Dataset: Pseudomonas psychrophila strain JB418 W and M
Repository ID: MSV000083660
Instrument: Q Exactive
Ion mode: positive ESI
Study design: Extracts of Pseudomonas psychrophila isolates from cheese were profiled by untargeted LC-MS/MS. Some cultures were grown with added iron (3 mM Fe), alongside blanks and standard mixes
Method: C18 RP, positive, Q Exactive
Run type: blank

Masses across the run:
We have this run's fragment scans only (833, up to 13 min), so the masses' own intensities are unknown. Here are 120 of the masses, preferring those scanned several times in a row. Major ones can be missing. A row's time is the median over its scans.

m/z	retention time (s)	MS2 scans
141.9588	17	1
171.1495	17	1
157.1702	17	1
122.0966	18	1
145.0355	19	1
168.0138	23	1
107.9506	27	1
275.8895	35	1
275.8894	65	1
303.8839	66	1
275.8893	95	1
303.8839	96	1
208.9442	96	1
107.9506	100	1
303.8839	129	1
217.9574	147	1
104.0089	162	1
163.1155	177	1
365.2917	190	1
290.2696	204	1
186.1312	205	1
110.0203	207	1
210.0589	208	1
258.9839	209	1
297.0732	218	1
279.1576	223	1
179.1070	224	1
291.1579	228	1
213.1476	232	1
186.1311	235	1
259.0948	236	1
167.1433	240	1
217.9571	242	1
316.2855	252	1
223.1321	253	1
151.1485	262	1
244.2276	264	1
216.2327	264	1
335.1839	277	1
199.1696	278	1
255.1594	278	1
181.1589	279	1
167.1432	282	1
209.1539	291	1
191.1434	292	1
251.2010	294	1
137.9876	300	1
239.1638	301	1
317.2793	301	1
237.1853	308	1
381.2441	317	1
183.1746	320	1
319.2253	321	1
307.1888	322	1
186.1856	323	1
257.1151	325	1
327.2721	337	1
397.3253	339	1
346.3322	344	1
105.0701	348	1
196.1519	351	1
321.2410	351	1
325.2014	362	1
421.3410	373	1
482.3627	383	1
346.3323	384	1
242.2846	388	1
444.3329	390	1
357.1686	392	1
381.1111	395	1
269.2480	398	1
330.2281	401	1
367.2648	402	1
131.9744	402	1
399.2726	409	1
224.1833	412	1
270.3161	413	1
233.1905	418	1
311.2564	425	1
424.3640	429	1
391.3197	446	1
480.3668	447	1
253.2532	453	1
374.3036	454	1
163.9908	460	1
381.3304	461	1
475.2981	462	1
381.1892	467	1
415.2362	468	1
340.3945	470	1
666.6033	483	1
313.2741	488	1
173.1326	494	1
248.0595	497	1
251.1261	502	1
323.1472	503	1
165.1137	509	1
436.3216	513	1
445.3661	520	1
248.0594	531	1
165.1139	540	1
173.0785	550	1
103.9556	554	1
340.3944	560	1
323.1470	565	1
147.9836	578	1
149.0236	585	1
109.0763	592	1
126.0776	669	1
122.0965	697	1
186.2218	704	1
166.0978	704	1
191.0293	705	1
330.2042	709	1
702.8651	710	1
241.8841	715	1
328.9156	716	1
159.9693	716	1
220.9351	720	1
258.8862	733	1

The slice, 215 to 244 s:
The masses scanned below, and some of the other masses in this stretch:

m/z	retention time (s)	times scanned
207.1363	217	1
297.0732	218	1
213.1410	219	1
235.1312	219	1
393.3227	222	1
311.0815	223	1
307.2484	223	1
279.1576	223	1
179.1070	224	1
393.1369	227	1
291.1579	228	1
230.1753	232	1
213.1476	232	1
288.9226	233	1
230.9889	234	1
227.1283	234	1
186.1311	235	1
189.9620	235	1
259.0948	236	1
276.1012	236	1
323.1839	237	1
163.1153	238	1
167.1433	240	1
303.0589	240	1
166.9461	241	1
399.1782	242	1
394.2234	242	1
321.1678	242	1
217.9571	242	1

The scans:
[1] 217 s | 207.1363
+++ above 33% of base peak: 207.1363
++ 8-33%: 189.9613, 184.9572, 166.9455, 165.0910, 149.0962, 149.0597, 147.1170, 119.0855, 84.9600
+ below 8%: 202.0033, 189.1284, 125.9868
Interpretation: Tentative composition C11H20NaO2+. This ion alone may not settle the call.

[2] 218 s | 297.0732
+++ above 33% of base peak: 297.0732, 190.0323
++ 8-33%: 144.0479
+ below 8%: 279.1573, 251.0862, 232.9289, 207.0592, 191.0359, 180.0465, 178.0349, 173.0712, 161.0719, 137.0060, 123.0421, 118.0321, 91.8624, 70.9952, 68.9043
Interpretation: [M+H]+ of C13H16N2O2S2, probably OCC1CSC(C2CSC(c3ccccc3O)=N2)N1.
Fragment ions: 144.0479 C6H10NOS+ | 173.0712 C10H9N2O+ | 178.0349 C6H12NOS2+ | 190.0323 C10H8NOS+ | 207.0592 C10H11N2OS+ | 251.0862 C12H15N2O2S+ | 297.0732 precursor
Candidates for C13H16N2O2S2 [M+H]+, with the chance of each: OCC1CSC(C2CSC(c3ccccc3O)=N2)N1: 0.77 | something else: 0.23

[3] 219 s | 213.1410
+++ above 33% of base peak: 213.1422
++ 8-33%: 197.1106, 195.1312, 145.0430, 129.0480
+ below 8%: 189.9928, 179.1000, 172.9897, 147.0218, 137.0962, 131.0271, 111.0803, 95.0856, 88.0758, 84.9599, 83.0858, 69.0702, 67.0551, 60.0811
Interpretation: Mass differences fit H2O to 195.1312. By mass alone: 95.0856 C7H11+, 83.0858 C6H11+, 69.0702 C5H9+. No confident formula. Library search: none.

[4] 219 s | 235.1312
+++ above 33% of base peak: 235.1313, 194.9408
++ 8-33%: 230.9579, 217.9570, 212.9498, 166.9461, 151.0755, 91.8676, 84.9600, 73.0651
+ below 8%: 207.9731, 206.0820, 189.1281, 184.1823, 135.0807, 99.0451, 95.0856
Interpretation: Tentative composition C12H20NaO3+. Possibly formed in the source.

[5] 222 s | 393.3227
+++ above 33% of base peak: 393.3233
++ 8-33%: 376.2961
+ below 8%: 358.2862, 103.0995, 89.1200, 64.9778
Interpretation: The ion is C22H41N4O2+.
Fragment ions: 358.2862 C22H36N3O+ | 376.2961 C22H38N3O2+ | 393.3233 precursor

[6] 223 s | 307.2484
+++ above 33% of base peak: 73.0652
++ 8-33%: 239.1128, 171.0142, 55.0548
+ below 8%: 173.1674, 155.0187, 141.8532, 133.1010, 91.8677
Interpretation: The ion is C16H35O5+.
Fragment ions: 55.0548 C4H7+ | 73.0652 C4H9O+ | 133.1010 C10H13+
Candidates for C16H34O5 [M+H]+, with the chance of each: 4-[4-[4-(4-hydroxybutoxy)butoxy]butoxy]butan-1-ol, OCCCCOCCCCOCCCCOCCCCO: 0.12 | CCCCCCCCOCCOCCOCCOCCO: 0.06 | something else: 0.82

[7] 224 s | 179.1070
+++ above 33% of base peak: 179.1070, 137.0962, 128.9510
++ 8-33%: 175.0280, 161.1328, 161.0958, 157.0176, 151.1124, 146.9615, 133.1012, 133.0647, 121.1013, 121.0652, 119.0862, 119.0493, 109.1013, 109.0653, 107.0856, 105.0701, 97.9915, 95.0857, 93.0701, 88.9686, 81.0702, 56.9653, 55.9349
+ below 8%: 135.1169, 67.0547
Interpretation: C11H15O2+; most likely C11H14O2 as [M+H]+. No structure assigned.
Fragment ions: 67.0547 C5H7+ | 81.0702 C6H9+ | 93.0701 C7H9+ | 95.0857 C7H11+ | 105.0701 C8H9+ | 107.0856 C8H11+ | 109.0653 C7H9O+ | 109.1013 C8H13+ | 119.0493 C8H7O+ | 119.0862 C9H11+ | 121.0652 C8H9O+ | 121.1013 C9H13+ | 133.0647 C9H9O+ | 133.1012 C10H13+ | 135.1169 C10H15+ | 137.0962 C9H13O+ | 151.1124 C10H15O+ | 161.0958 C11H13O+ | 179.1070 precursor

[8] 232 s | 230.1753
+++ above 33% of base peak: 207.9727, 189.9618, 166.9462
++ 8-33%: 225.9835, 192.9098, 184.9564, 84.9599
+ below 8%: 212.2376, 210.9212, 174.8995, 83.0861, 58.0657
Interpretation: Tentative composition C12H24NO3+. This ion alone may not settle the call. Some main peaks are unassigned, so the spectrum may be mixed.

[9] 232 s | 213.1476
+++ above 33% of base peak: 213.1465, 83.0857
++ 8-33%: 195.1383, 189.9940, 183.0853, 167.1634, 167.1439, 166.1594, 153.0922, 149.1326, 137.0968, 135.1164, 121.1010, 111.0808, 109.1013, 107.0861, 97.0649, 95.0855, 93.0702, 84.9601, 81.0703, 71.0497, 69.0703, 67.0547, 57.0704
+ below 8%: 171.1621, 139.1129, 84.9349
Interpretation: By mass alone: 149.1326 C11H17+, 137.0968 C9H13O+, 121.1010 C9H13+, 111.0808 C7H11O+, 109.1013 C8H13+, 107.0861 C8H11+, 97.0649 C6H9O+, 95.0855 C7H11+, 93.0702 C7H9+, 83.0857 C6H11+, 81.0703 C6H9+, 69.0703 C5H9+, 67.0547 C5H7+, 57.0704 C4H9+. No confident formula. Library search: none.

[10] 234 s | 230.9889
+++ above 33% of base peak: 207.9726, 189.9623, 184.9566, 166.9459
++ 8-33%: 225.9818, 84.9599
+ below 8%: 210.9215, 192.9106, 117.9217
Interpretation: Reads as inorganic or metal-containing ion.

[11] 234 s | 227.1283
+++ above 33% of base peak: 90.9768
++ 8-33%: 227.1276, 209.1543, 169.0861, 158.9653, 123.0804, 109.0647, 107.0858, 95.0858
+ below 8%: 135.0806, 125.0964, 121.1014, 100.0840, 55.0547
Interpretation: Tentative composition C12H19O4+. Some main peaks are unassigned, so the spectrum may be mixed.

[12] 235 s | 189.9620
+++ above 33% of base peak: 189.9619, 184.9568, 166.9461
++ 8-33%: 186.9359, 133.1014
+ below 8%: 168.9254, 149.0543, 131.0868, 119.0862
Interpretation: Reads as inorganic or metal-containing ion.

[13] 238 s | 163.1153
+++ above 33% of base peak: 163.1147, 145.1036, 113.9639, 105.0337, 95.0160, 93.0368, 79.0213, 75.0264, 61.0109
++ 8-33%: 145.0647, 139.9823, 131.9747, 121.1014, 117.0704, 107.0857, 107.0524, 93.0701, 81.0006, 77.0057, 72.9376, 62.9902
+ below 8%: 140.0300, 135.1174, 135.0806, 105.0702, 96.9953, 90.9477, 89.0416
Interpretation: C8H19OS+; most likely C8H18OS as [M+H]+. No structure assigned.
Fragment ions: 61.0109 C2H5S+ | 62.9902 CH3OS+ | 75.0264 C3H7S+ | 77.0057 C2H5OS+ | 79.0213 C2H7OS+ | 89.0416 C4H9S+ | 93.0368 C3H9OS+ | 107.0524 C4H11OS+ | 163.1147 precursor

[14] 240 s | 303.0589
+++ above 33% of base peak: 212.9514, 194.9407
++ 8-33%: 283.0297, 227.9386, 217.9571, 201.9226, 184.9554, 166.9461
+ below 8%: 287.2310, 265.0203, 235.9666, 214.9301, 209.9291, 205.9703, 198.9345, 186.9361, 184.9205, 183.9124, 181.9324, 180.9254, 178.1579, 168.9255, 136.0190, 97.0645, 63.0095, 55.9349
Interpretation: Reads as inorganic or metal-containing ion.

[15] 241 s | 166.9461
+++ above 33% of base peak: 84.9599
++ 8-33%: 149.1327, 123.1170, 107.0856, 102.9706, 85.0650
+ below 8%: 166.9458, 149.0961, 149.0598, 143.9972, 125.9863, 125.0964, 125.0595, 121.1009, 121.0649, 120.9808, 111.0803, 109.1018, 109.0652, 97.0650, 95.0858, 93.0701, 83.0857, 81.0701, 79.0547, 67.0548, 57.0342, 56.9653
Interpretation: No confident formula. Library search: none.

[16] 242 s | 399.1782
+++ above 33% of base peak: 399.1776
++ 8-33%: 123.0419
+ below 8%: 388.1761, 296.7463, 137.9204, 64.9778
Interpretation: The ion is C21H28NaO6+. This ion alone may not settle the call.

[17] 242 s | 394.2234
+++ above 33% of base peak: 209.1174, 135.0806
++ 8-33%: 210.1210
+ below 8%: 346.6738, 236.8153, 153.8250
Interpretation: [M+NH4]+ of C21H28O6, probably Bisphenol A bis(2,3-dihydroxypropyl) ether, CC(C)(c1ccc(OCC(O)CO)cc1)c1ccc(OCC(O)CO)cc1.
Fragment ions: 135.0806 C9H11O+ | 209.1174 C12H17O3+ (*C(C)(C)c1ccc(OCC(O)CO)cc1)
Candidates for C21H28O6 [M+NH4]+, with the chance of each: Bisphenol A bis(2,3-dihydroxypropyl) ether, CC(C)(c1ccc(OCC(O)CO)cc1)c1ccc(OCC(O)CO)cc1: 0.90 | something else: 0.10

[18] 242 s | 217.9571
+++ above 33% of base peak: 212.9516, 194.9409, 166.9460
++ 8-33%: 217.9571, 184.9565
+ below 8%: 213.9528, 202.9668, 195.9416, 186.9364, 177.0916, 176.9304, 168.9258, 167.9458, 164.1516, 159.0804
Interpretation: Reads as inorganic or metal-containing ion.

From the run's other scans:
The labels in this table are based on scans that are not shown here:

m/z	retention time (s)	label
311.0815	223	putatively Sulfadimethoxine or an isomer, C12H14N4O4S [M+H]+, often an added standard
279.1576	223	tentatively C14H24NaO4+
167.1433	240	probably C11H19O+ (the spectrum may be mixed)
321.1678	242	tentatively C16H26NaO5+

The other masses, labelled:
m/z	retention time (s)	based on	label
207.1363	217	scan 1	tentatively C11H20NaO2+
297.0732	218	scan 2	likely OCC1CSC(C2CSC(c3ccccc3O)=N2)N1, C13H16N2O2S2 [M+H]+
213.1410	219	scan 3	unassigned
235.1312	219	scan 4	tentatively C12H20NaO3+
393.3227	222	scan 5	C22H41N4O2+
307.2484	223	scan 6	C16H35O5+
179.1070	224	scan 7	probably C11H14O2 [M+H]+
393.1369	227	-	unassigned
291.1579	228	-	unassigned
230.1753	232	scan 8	tentatively C12H24NO3+ (the spectrum may be mixed)
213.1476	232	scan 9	unassigned
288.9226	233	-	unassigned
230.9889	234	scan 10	probably an inorganic or metal-containing ion
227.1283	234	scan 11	tentatively C12H19O4+ (the spectrum may be mixed)
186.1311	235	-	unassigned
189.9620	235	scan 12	probably an inorganic or metal-containing ion
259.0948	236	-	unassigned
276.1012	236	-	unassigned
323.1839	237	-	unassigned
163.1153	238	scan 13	probably C8H18OS [M+H]+
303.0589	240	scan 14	probably an inorganic or metal-containing ion
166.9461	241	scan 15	unassigned
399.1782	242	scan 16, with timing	probably [M+Na]+ of the molecule that gives 394.2234 (likely Bisphenol A bis(2,3-dihydroxypropyl) ether), usually a lab contaminant
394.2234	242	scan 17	likely Bisphenol A bis(2,3-dihydroxypropyl) ether, C21H28O6 [M+NH4]+, usually a lab contaminant
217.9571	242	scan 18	probably an inorganic or metal-containing ion

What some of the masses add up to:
- At 242 s, 2 masses probably come from one molecule, likely Bisphenol A bis(2,3-dihydroxypropyl) ether (C21H28O6), usually a lab contaminant: 394.2234 [M+NH4]+ and 399.1782 [M+Na]+.